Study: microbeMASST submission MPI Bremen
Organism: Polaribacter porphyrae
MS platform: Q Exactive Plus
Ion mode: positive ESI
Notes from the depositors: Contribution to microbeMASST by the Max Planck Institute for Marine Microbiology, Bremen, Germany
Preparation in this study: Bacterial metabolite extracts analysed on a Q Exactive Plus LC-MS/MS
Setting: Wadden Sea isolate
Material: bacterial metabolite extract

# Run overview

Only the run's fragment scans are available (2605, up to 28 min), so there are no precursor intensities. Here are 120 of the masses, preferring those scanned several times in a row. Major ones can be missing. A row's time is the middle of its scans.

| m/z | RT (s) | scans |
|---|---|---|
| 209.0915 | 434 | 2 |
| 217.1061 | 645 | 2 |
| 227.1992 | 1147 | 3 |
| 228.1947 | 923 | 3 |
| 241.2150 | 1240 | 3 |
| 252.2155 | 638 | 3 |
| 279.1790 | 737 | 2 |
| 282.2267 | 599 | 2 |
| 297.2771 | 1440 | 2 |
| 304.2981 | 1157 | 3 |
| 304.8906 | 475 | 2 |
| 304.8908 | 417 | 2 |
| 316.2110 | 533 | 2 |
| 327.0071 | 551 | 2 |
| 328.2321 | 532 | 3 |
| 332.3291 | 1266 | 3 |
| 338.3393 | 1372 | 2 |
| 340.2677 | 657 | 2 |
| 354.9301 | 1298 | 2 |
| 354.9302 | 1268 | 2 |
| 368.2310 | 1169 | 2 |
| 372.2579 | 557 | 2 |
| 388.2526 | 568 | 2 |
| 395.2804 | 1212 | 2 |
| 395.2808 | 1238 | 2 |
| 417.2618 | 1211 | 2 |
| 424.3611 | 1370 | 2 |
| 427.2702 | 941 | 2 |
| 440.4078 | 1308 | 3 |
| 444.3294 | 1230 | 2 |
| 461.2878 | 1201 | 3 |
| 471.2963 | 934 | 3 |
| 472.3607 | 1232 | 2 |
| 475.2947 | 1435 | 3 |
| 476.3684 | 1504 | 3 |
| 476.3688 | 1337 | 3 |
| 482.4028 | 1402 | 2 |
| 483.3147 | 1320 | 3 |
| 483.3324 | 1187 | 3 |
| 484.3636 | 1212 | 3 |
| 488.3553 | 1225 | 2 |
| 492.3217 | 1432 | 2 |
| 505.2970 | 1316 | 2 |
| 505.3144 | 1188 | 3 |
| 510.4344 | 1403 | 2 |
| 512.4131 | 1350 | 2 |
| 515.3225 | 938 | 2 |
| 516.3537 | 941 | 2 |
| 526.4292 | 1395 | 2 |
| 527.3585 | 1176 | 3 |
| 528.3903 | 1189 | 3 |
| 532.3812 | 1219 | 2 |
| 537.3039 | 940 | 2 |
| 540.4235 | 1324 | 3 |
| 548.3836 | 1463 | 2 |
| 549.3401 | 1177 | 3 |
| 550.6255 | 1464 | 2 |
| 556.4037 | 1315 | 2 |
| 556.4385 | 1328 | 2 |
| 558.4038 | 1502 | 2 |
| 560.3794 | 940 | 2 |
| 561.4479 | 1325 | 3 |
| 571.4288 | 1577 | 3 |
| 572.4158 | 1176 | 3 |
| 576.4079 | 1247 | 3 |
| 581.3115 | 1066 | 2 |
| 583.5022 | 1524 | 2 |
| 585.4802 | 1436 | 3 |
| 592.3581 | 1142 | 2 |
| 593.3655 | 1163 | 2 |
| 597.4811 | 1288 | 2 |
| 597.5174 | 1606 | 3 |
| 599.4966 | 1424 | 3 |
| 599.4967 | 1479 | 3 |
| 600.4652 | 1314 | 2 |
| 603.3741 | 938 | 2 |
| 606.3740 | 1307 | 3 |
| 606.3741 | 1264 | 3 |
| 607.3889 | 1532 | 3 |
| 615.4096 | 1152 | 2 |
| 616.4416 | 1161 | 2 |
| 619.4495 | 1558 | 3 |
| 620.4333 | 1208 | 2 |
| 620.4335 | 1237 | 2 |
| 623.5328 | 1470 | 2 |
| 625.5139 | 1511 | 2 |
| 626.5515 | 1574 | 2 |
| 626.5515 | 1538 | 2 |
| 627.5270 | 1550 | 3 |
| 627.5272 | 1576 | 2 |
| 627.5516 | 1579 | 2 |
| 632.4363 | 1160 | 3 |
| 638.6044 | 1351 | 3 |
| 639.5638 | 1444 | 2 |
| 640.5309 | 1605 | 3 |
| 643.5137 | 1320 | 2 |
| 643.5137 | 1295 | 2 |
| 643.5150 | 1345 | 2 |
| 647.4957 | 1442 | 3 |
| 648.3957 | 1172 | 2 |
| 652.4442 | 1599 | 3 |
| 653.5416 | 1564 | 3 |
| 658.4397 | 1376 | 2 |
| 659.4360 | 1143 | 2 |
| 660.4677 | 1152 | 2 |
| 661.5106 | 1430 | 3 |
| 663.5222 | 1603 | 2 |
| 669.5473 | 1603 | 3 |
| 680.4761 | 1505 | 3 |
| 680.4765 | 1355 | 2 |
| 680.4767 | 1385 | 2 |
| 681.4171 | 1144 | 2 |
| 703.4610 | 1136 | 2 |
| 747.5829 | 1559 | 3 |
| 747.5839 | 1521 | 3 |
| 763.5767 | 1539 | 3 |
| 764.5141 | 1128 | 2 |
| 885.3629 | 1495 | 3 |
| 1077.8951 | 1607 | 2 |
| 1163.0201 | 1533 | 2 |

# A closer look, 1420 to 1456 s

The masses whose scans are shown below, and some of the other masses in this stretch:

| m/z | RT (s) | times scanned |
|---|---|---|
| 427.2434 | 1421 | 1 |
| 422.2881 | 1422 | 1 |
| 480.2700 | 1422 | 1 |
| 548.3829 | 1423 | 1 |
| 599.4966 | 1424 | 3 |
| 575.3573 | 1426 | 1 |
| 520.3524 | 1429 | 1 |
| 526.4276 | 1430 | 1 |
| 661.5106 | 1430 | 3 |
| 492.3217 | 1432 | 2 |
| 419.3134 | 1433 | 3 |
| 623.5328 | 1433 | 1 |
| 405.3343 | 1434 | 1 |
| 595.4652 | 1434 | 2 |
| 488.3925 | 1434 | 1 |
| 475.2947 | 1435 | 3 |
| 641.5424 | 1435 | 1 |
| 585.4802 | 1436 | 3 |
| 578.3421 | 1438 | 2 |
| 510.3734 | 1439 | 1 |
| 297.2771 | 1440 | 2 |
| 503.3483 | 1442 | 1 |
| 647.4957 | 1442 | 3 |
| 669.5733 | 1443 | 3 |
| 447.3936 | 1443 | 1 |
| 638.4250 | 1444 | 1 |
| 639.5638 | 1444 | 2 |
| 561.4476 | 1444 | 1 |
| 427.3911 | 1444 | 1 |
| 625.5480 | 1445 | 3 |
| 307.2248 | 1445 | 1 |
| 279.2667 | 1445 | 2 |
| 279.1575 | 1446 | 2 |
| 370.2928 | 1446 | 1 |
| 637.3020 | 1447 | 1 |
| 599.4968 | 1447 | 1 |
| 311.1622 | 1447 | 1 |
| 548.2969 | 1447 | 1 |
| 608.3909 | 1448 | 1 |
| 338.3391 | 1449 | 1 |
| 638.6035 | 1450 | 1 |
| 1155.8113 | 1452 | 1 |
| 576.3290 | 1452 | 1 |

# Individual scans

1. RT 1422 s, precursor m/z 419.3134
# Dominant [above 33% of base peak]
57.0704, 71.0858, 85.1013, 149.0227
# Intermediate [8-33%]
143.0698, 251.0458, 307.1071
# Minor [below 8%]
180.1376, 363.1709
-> Formula candidates: C26H43O4+, score 0.81. If C26H43O4+: fragments: 149.0227 C8H5O3+, 143.0698 C7H11O3+, 85.1013 C6H13+, 71.0858 C5H11+, 57.0704 C4H9+. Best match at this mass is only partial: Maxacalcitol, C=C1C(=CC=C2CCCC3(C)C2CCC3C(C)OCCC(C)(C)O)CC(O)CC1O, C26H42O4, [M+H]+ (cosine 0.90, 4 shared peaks). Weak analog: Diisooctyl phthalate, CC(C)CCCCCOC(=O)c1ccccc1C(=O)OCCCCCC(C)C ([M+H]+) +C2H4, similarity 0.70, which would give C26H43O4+.

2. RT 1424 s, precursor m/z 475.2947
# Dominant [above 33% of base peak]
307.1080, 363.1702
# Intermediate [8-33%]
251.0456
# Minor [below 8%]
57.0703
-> Tentatively bis(2,4-ditert-butylphenyl) hydrogen phosphate, CC(C)(C)c1ccc(OP(=O)(O)Oc2ccc(C(C)(C)C)cc2C(C)(C)C)c(C(C)(C)C)c1 (C28H43O4P, [M+H]+). (p = 0.59). Class: Organic phosphoric acids and derivatives.
Possible structures for C28H43O4P [M+H]+ (probability): bis(2,4-ditert-butylphenyl) hydrogen phosphate, CC(C)(C)c1ccc(OP(=O)(O)Oc2ccc(C(C)(C)C)cc2C(C)(C)C)c(C(C)(C)C)c1 (59%) | something else (41%)
Annotated peaks: 57.0703 = C4H9+ | 251.0456 = C12H12O4P+ | 307.1080 = C16H20O4P+ | 363.1702 = C20H28O4P+

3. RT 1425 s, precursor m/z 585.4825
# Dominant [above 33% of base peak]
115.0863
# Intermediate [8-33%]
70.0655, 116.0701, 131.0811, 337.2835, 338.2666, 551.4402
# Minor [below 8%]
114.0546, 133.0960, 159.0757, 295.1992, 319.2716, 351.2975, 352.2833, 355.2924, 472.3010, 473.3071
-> Best ion formula, uncertain: C33H65N2O6+. (p = 0.73).
Annotated peaks: 70.0655 = C4H8N+ | 115.0863 = C5H11N2O+ | 116.0701 = C5H10NO2+ | 131.0811 = C5H11N2O2+ | 337.2835 = C20H37N2O2+ | 551.4402 = C32H59N2O5+

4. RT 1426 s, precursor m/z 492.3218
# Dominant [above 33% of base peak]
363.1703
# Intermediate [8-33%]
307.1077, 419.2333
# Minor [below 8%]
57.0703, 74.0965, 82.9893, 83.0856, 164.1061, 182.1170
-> Appears at about the same time as scan 2, and the two masses fit one molecule, C28H43O4P, as [M+H]+ there and [M+NH4]+ here. So this ion is probably C28H47NO4P+.
Possible structures for C28H43O4P [M+NH4]+ (probability): bis(2,4-ditert-butylphenyl) hydrogen phosphate, CC(C)(C)c1ccc(OP(=O)(O)Oc2ccc(C(C)(C)C)cc2C(C)(C)C)c(C(C)(C)C)c1 (13%) | bis(2,6-ditert-butylphenyl) hydrogen phosphate, CC(C)(C)c1cccc(C(C)(C)C)c1OP(=O)(O)Oc1c(C(C)(C)C)cccc1C(C)(C)C (5%) | something else (82%)
Annotated peaks: 307.1077 = C16H20O4P+ | 363.1703 = C20H28O4P+ | 419.2333 = C24H36O4P+

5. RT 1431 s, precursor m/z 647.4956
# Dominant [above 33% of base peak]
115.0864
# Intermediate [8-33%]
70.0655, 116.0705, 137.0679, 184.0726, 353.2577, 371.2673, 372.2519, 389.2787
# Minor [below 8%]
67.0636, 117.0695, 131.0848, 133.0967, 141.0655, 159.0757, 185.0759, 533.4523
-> Best ion formula, uncertain: C38H67N2O6+. (p = 0.51).
Annotated peaks: 70.0655 = C4H8N+ | 115.0864 = C5H11N2O+ | 116.0705 = C5H10NO2+ | 159.0757 = C6H11N2O3+ | 353.2577 = C23H33N2O+ | 371.2673 = C23H35N2O2+ | 372.2519 = C23H34NO3+ | 389.2787 = C23H37N2O3+

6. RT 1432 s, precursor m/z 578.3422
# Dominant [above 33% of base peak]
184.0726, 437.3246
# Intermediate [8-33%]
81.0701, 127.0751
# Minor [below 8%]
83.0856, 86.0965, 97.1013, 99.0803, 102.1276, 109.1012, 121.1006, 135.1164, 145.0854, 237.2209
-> Ion formula C28H53NO9P+; adduct and structure open. (p = 0.94). Class: Glycerophospholipids.
Annotated peaks: 81.0701 = C6H9+ | 99.0803 = C6H11O+ | 102.1276 = C6H16N+ | 121.1006 = C9H13+ | 127.0751 = C7H11O2+ | 135.1164 = C10H15+ | 184.0726 = C5H15NO4P+ | 437.3246 = C26H45O5+

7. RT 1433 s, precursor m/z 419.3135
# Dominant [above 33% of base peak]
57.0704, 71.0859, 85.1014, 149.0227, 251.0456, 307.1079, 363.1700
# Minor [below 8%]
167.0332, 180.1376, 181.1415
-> Ion formula C26H43O4+; adduct and structure open. (p = 0.99). Class: Benzene and substituted derivatives.
Annotated peaks: 57.0704 = C4H9+ | 71.0859 = C5H11+ | 85.1014 = C6H13+ | 149.0227 = C8H5O3+

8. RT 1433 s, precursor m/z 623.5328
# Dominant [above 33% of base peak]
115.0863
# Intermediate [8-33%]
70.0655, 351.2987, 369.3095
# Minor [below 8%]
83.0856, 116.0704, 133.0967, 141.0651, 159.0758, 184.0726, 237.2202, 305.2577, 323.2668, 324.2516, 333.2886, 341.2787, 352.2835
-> Ion C37H71N2O5+, likely [M+H]+ of C37H70N2O5; structure open. (p = 0.96).
Possible structures for C37H70N2O5 [M+H]+ (probability): CCCCCCC=CCCCCCCCC(=O)OC(CCCCCCCCCCCCC)CC(=O)NC(CCCN)C(=O)O (in silico) (12%) | CCCCCCC=CCCCCCCCC(=O)OC(CCCCCCCC)CCCCCCC(=O)NC(CCCN)C(=O)O (10%) | CCCCCCC=CCCCCCCCC(=O)OC(CCCCCCC)CCCCCCCC(=O)NC(CCCN)C(=O)O (in silico) (3%) | something else (75%)
Annotated peaks: 70.0655 = C4H8N+ | 115.0863 = C5H11N2O+ | 116.0704 = C5H10NO2+ | 237.2202 = C16H29O+ | 333.2886 = C21H37N2O+ | 351.2987 = C21H39N2O2+ | 352.2835 = C21H38NO3+ | 369.3095 = C21H41N2O3+

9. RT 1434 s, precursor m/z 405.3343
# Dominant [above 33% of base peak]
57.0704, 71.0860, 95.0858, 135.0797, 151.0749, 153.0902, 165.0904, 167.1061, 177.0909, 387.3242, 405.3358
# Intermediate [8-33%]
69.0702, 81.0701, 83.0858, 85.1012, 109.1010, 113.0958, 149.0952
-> Best ion formula, uncertain: C26H45O3+. (p = 0.84).
Annotated peaks: 57.0704 = C4H9+ | 69.0702 = C5H9+ | 71.0860 = C5H11+ | 81.0701 = C6H9+ | 83.0858 = C6H11+ | 85.1012 = C6H13+ | 95.0858 = C7H11+ | 109.1010 = C8H13+ | 113.0958 = C7H13O+ | 135.0797 = C9H11O+ | 149.0952 = C10H13O+ | 151.0749 = C9H11O2+ | 153.0902 = C9H13O2+ | 165.0904 = C10H13O2+ | 167.1061 = C10H15O2+ | 177.0909 = C11H13O2+ | 387.3242 = C26H43O2+ | 405.3358 = C26H45O3+ (precursor)

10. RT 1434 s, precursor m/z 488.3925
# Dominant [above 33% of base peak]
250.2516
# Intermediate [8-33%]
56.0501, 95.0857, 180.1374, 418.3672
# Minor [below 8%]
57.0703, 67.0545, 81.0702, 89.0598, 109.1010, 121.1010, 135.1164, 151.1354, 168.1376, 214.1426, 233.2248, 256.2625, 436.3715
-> Formula candidates: C27H54NO6+, score 0.69. If C27H54NO6+: fragment formulas: 256.2625 C16H34NO+, 250.2516 C17H32N+, 214.1426 C11H20NO3+, 180.1374 C11H18NO+, 95.0857 C7H11+, 81.0702 C6H9+.

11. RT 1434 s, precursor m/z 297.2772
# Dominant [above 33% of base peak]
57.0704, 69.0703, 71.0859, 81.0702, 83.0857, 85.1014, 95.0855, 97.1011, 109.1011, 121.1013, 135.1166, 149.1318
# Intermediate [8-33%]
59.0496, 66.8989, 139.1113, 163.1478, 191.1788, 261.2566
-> A weak lead: FA 18:1 methyl ester, C19H36O2, [M+H]+. (p = 0.62).
Annotated peaks: 57.0704 = C4H9+ | 59.0496 = C3H7O+ | 69.0703 = C5H9+ | 71.0859 = C5H11+ | 81.0702 = C6H9+ | 83.0857 = C6H11+ | 85.1014 = C6H13+ | 95.0855 = C7H11+ | 97.1011 = C7H13+ | 109.1011 = C8H13+ | 121.1013 = C9H13+ | 135.1166 = C10H15+ | 139.1113 = C9H15O+ | 149.1318 = C11H17+ | 163.1478 = C12H19+ | 261.2566 = C19H33+

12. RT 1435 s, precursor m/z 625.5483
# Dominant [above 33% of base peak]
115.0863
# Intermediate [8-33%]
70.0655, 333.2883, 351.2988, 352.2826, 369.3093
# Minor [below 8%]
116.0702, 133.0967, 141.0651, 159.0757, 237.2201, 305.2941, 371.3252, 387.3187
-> Tentatively CCCCCCCCCCCCCCCC(=O)OC(CCCCCCCCCCCCC)CC(=O)NC(CCCN)C(=O)O or a related isomer (C37H72N2O5, [M+H]+). (p = 0.52). Class: Carboxylic acids and derivatives.
Possible structures for C37H72N2O5 [M+H]+ (probability): CCCCCCCCCCCCCCCC(=O)OC(CCCCCCCCCCCCC)CC(=O)NC(CCCN)C(=O)O (42%) | CCCCCCCCCCCCCCCC(=O)OC(CCCCCCCC)CCCCCCC(=O)NC(CCCN)C(=O)O (4%) | something else (54%)
Annotated peaks: 70.0655 = C4H8N+ | 115.0863 = C5H11N2O+ | 116.0702 = C5H10NO2+ | 133.0967 = C5H13N2O2+ | 237.2201 = C16H29O+ | 333.2883 = C21H37N2O+ | 351.2988 = C21H39N2O2+ | 369.3093 = C21H41N2O3+ | 371.3252 = C21H43N2O3+

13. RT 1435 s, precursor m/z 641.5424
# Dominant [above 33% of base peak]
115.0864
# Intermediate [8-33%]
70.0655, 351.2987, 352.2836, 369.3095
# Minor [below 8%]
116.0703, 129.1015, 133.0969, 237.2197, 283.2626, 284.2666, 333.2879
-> Ion C37H73N2O6+, likely [M+H]+ of C37H72N2O6; structure open. (p = 0.94). Class: Carboxylic acids and derivatives.
Possible structures for C37H72N2O6 [M+H]+ (probability): CCCCCCCCCCCCCC(O)CC(=O)OC(CCCCCCCCCCCCC)CC(=O)NC(CCCN)C(=O)O (in silico) (12%) | CC(C)CCCCCCCCCCC(O)CC(=O)OC(CCCCCCCCCCC(C)C)CC(=O)NC(CCCN)C(=O)O (in silico) (5%) | something else (83%)
Annotated peaks: 70.0655 = C4H8N+ | 115.0864 = C5H11N2O+ | 116.0703 = C5H10NO2+ | 129.1015 = C6H13N2O+ | 351.2987 = C21H39N2O2+ | 352.2836 = C21H38NO3+ | 369.3095 = C21H41N2O3+

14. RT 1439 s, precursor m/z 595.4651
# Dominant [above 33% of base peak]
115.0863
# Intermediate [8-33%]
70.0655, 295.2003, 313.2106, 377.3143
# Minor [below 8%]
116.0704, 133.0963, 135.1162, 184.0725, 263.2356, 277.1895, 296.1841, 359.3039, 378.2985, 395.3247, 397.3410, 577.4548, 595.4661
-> Ion C34H63N2O6+, likely [M+H]+ of C34H62N2O6; structure open. (p = 0.86).
Annotated peaks: 70.0655 = C4H8N+ | 115.0863 = C5H11N2O+ | 116.0704 = C5H10NO2+ | 135.1162 = C10H15+ | 295.2003 = C16H27N2O3+ | 296.1841 = C16H26NO4+ | 313.2106 = C16H29N2O4+ | 359.3039 = C23H39N2O+ | 377.3143 = C23H41N2O2+ | 378.2985 = C23H40NO3+ | 395.3247 = C23H43N2O3+ | 577.4548 = C34H61N2O5+ | 595.4661 = C34H63N2O6+ (precursor)

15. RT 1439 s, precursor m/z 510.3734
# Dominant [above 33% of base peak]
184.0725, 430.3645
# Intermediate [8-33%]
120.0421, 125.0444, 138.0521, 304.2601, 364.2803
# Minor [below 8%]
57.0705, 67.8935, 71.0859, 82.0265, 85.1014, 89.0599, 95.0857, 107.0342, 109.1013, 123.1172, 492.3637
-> Fragments with one fitting formula: 109.1013 C8H13+, 95.0857 C7H11+, 89.0599 C4H9O2+, 85.1014 C6H13+, 71.0859 C5H11+. Formula candidates: C27H53NNaO6+, score 0.21.

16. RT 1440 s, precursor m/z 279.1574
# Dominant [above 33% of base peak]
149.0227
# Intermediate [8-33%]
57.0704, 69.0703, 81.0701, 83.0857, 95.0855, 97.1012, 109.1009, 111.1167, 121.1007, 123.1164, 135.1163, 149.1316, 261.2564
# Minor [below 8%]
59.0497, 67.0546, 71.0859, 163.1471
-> Ion C16H23O4+, likely [M+H]+ of C16H22O4; structure open. (p = 1.00).
Annotated peaks: 57.0704 = C4H9+ | 59.0497 = C3H7O+ | 67.0546 = C5H7+ | 69.0703 = C5H9+ | 71.0859 = C5H11+ | 81.0701 = C6H9+ | 83.0857 = C6H11+ | 95.0855 = C7H11+ | 97.1012 = C7H13+ | 109.1009 = C8H13+ | 111.1167 = C8H15+ | 121.1007 = C9H13+ | 123.1164 = C9H15+ | 135.1163 = C10H15+ | 149.0227 = C8H5O3+ | 149.1316 = C11H17+ | 163.1471 = C12H19+

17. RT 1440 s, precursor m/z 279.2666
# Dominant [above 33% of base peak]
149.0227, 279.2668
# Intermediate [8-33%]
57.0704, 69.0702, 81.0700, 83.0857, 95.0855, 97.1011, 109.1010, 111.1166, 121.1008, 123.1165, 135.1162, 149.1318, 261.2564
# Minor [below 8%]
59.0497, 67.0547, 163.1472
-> Ion formula C19H35O+; adduct and structure open. (p = 1.00).
Annotated peaks: 57.0704 = C4H9+ | 59.0497 = C3H7O+ | 67.0547 = C5H7+ | 69.0702 = C5H9+ | 81.0700 = C6H9+ | 83.0857 = C6H11+ | 95.0855 = C7H11+ | 97.1011 = C7H13+ | 109.1010 = C8H13+ | 111.1166 = C8H15+ | 121.1008 = C9H13+ | 123.1165 = C9H15+ | 135.1162 = C10H15+ | 149.1318 = C11H17+ | 163.1472 = C12H19+ | 261.2564 = C19H33+ | 279.2668 = C19H35O+ (precursor)

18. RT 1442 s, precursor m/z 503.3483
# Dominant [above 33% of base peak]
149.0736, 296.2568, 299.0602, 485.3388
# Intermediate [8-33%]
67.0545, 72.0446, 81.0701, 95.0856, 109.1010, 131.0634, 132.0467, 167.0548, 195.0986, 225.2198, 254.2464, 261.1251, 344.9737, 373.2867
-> Best ion formula, uncertain: C26H51N2O5S+. (p = 0.58).
Annotated peaks: 67.0545 = C5H7+ | 72.0446 = C3H6NO+ | 81.0701 = C6H9+ | 95.0856 = C7H11+ | 109.1010 = C8H13+ | 131.0634 = C5H11N2S+ | 132.0467 = C5H10NOS+ | 149.0736 = C5H13N2OS+ | 254.2464 = C16H32NO+ | 296.2568 = C18H34NO2+ | 373.2867 = C20H41N2O2S+ | 485.3388 = C26H49N2O4S+

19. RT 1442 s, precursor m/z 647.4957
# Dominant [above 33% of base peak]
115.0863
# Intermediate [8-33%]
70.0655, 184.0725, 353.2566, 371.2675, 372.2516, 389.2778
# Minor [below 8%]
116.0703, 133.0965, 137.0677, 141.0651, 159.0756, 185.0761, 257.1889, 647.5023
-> Best ion formula, uncertain: C38H67N2O6+. (p = 0.51).
Annotated peaks: 70.0655 = C4H8N+ | 115.0863 = C5H11N2O+ | 116.0703 = C5H10NO2+ | 159.0756 = C6H11N2O3+ | 371.2675 = C23H35N2O2+ | 372.2516 = C23H34NO3+ | 389.2778 = C23H37N2O3+ | 647.5023 = C38H67N2O6+ (precursor)

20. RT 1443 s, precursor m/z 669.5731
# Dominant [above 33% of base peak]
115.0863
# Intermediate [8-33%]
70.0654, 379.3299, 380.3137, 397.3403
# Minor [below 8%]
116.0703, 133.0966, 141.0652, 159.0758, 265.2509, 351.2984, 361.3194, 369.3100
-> Ion C39H77N2O6+, likely [M+H]+ of C39H76N2O6; structure open. (p = 0.98). Class: Carboxylic acids and derivatives.
Annotated peaks: 70.0654 = C4H8N+ | 115.0863 = C5H11N2O+ | 116.0703 = C5H10NO2+ | 159.0758 = C6H11N2O3+ | 361.3194 = C23H41N2O+ | 379.3299 = C23H43N2O2+ | 397.3403 = C23H45N2O3+

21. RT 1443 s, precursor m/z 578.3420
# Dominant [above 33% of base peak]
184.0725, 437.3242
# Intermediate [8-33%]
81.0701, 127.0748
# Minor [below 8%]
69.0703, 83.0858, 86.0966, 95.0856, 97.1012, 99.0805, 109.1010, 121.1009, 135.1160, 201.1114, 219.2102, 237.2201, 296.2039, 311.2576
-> Ion formula C28H53NO9P+; adduct and structure open. (p = 0.94). Class: Glycerophospholipids.
Annotated peaks: 81.0701 = C6H9+ | 83.0858 = C6H11+ | 86.0966 = C5H12N+ | 95.0856 = C7H11+ | 97.1012 = C7H13+ | 121.1009 = C9H13+ | 127.0748 = C7H11O2+ | 184.0725 = C5H15NO4P+ | 237.2201 = C16H29O+ | 437.3242 = C26H45O5+

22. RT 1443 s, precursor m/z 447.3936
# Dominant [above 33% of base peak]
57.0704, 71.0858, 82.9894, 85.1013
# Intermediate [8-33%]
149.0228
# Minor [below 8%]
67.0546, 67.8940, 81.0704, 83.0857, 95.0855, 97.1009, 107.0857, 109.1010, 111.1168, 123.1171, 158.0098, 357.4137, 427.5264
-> Ion C26H56O3P+, likely [M+H]+ of C26H55O3P; structure open. (p = 0.87).
Annotated peaks: 57.0704 = C4H9+ | 71.0858 = C5H11+ | 82.9894 = H4O3P+ | 85.1013 = C6H13+ | 95.0855 = C7H11+

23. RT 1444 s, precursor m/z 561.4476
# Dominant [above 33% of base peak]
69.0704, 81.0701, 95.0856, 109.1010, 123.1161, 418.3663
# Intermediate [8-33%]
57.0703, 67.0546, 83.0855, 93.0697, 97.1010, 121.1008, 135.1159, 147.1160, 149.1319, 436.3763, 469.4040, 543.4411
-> Ion formula C35H61O5+; adduct and structure open. (p = 0.99).
Annotated peaks: 57.0703 = C4H9+ | 67.0546 = C5H7+ | 69.0704 = C5H9+ | 81.0701 = C6H9+ | 83.0855 = C6H11+ | 93.0697 = C7H9+ | 95.0856 = C7H11+ | 97.1010 = C7H13+ | 109.1010 = C8H13+ | 121.1008 = C9H13+ | 123.1161 = C9H15+ | 135.1159 = C10H15+ | 147.1160 = C11H15+ | 149.1319 = C11H17+ | 469.4040 = C32H53O2+ | 543.4411 = C35H59O4+

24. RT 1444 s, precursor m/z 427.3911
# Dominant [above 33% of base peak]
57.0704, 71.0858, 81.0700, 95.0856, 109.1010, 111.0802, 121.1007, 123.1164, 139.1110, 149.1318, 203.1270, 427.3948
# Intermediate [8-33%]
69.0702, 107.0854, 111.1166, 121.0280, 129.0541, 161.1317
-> Ion formula C30H51O+; adduct and structure open. (p = 1.00).
Annotated peaks: 57.0704 = C4H9+ | 69.0702 = C5H9+ | 71.0858 = C5H11+ | 81.0700 = C6H9+ | 95.0856 = C7H11+ | 107.0854 = C8H11+ | 109.1010 = C8H13+ | 111.0802 = C7H11O+ | 111.1166 = C8H15+ | 121.1007 = C9H13+ | 123.1164 = C9H15+ | 139.1110 = C9H15O+ | 149.1318 = C11H17+ | 161.1317 = C12H17+ | 427.3948 = C30H51O+ (precursor)

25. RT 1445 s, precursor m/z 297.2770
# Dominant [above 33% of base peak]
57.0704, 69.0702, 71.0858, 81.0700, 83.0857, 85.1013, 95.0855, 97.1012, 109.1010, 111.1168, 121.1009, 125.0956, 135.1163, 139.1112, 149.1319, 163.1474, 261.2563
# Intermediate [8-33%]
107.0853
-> A weak lead: FA 18:1 methyl ester, C19H36O2, [M+H]+. (p = 0.63).
Annotated peaks: 57.0704 = C4H9+ | 69.0702 = C5H9+ | 71.0858 = C5H11+ | 81.0700 = C6H9+ | 83.0857 = C6H11+ | 85.1013 = C6H13+ | 95.0855 = C7H11+ | 97.1012 = C7H13+ | 107.0853 = C8H11+ | 109.1010 = C8H13+ | 111.1168 = C8H15+ | 121.1009 = C9H13+ | 125.0956 = C8H13O+ | 135.1163 = C10H15+ | 139.1112 = C9H15O+ | 149.1319 = C11H17+ | 163.1474 = C12H19+ | 261.2563 = C19H33+

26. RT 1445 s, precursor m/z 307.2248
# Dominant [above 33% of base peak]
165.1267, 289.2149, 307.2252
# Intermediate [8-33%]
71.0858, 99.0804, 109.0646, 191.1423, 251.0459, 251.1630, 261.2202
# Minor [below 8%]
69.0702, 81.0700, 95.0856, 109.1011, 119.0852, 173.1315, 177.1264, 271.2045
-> Ion formula C19H31O3+; adduct and structure open. (p = 1.00).
Annotated peaks: 69.0702 = C5H9+ | 71.0858 = C5H11+ | 81.0700 = C6H9+ | 95.0856 = C7H11+ | 99.0804 = C6H11O+ | 109.0646 = C7H9O+ | 109.1011 = C8H13+ | 119.0852 = C9H11+ | 165.1267 = C11H17O+ | 173.1315 = C13H17+ | 177.1264 = C12H17O+ | 191.1423 = C13H19O+ | 251.1630 = C15H23O3+ | 261.2202 = C18H29O+ | 271.2045 = C19H27O+ | 289.2149 = C19H29O2+ | 307.2252 = C19H31O3+ (precursor)

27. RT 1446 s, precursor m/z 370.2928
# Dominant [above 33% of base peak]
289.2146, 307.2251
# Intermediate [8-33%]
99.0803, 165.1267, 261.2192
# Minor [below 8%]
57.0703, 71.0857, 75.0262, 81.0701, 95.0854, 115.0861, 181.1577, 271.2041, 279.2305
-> Ion C21H40NO4+, likely [M+NH4]+ of C21H36O4; structure open. (p = 0.94).
Annotated peaks: 71.0857 = C5H11+ | 81.0701 = C6H9+ | 99.0803 = C6H11O+ | 165.1267 = C11H17O+ | 181.1577 = C12H21O+ | 279.2305 = C18H31O2+ | 289.2146 = C19H29O2+ | 307.2251 = C19H31O3+

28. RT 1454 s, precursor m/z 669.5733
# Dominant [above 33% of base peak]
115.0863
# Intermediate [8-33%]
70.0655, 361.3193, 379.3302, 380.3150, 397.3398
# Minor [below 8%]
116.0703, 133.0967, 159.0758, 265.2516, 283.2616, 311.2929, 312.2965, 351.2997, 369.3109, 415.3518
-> Ion C39H77N2O6+, likely [M+H]+ of C39H76N2O6; structure open. (p = 0.98). Class: Carboxylic acids and derivatives.
Annotated peaks: 70.0655 = C4H8N+ | 115.0863 = C5H11N2O+ | 116.0703 = C5H10NO2+ | 379.3302 = C23H43N2O2+ | 380.3150 = C23H42NO3+

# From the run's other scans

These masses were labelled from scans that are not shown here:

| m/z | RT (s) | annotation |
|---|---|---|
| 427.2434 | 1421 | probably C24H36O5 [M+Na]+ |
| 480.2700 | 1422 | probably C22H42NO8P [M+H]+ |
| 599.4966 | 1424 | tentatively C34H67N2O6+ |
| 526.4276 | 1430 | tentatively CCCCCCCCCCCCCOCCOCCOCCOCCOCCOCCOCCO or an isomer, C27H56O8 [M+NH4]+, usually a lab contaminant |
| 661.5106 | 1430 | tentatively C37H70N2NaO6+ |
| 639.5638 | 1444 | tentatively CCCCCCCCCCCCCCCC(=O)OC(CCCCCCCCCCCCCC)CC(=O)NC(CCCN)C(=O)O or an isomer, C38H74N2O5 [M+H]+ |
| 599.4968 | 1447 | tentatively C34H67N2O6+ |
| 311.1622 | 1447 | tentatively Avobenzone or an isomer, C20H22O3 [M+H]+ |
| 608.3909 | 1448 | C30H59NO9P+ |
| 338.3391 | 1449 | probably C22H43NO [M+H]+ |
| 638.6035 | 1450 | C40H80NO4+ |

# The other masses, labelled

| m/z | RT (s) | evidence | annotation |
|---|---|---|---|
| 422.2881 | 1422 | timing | probably [M+NH4]+ of the molecule that gives 427.2434 (C24H36O5) |
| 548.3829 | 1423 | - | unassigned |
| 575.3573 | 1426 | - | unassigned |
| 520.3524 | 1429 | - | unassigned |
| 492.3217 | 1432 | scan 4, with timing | probably [M+NH4]+ of the molecule that gives 475.2947 (C28H43O4P), usually a lab contaminant |
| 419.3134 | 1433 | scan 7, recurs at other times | C26H43O4+ (perhaps background, or a peak's tail) |
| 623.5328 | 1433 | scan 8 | probably C37H70N2O5 [M+H]+ |
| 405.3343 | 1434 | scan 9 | tentatively C26H45O3+ |
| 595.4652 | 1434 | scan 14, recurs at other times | probably C34H62N2O6 [M+H]+ (perhaps background, or a peak's tail) |
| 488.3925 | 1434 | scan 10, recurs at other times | unassigned (perhaps background, or a peak's tail) |
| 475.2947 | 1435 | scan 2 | tentatively bis(2,4-ditert-butylphenyl) hydrogen phosphate, C28H43O4P [M+H]+, usually a lab contaminant |
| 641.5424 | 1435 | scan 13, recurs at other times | probably C37H72N2O6 [M+H]+ (perhaps background, or a peak's tail) |
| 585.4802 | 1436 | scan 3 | tentatively C33H65N2O6+ |
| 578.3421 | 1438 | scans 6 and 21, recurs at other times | C28H53NO9P+ (perhaps background, or a peak's tail) |
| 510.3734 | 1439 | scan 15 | unassigned |
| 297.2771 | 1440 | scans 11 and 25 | tentatively FA 18:1 methyl ester, C19H36O2 [M+H]+ |
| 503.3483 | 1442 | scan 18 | tentatively C26H51N2O5S+ |
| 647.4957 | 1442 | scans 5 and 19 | tentatively C38H67N2O6+ |
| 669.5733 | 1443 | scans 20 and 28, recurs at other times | probably C39H76N2O6 [M+H]+ (perhaps background, or a peak's tail) |
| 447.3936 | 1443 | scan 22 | probably C26H55O3P [M+H]+ |
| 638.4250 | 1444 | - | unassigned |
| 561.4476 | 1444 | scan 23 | C35H61O5+ |
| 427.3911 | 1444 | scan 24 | C30H51O+ |
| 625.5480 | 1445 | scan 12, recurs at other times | tentatively CCCCCCCCCCCCCCCC(=O)OC(CCCCCCCCCCCCC)CC(=O)NC(CCCN)C(=O)O or an isomer, C37H72N2O5 [M+H]+ (perhaps background, or a peak's tail) |
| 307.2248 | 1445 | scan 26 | C19H31O3+ |
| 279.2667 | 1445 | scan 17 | C19H35O+ |
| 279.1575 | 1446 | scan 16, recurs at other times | probably C16H22O4 [M+H]+ (perhaps background, or a peak's tail) |
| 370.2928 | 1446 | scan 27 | probably C21H36O4 [M+NH4]+ |
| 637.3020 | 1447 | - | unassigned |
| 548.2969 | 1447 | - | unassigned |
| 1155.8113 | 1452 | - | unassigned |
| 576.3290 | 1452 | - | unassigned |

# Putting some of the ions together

- At 1421 s, 2 masses probably come from one molecule, C24H36O5: 427.2434 [M+Na]+ and 422.2881 [M+NH4]+.
- At 1435 s, 2 masses probably come from one molecule, tentatively bis(2,4-ditert-butylphenyl) hydrogen phosphate (C28H43O4P), usually a lab contaminant: 475.2947 [M+H]+ and 492.3217 [M+NH4]+.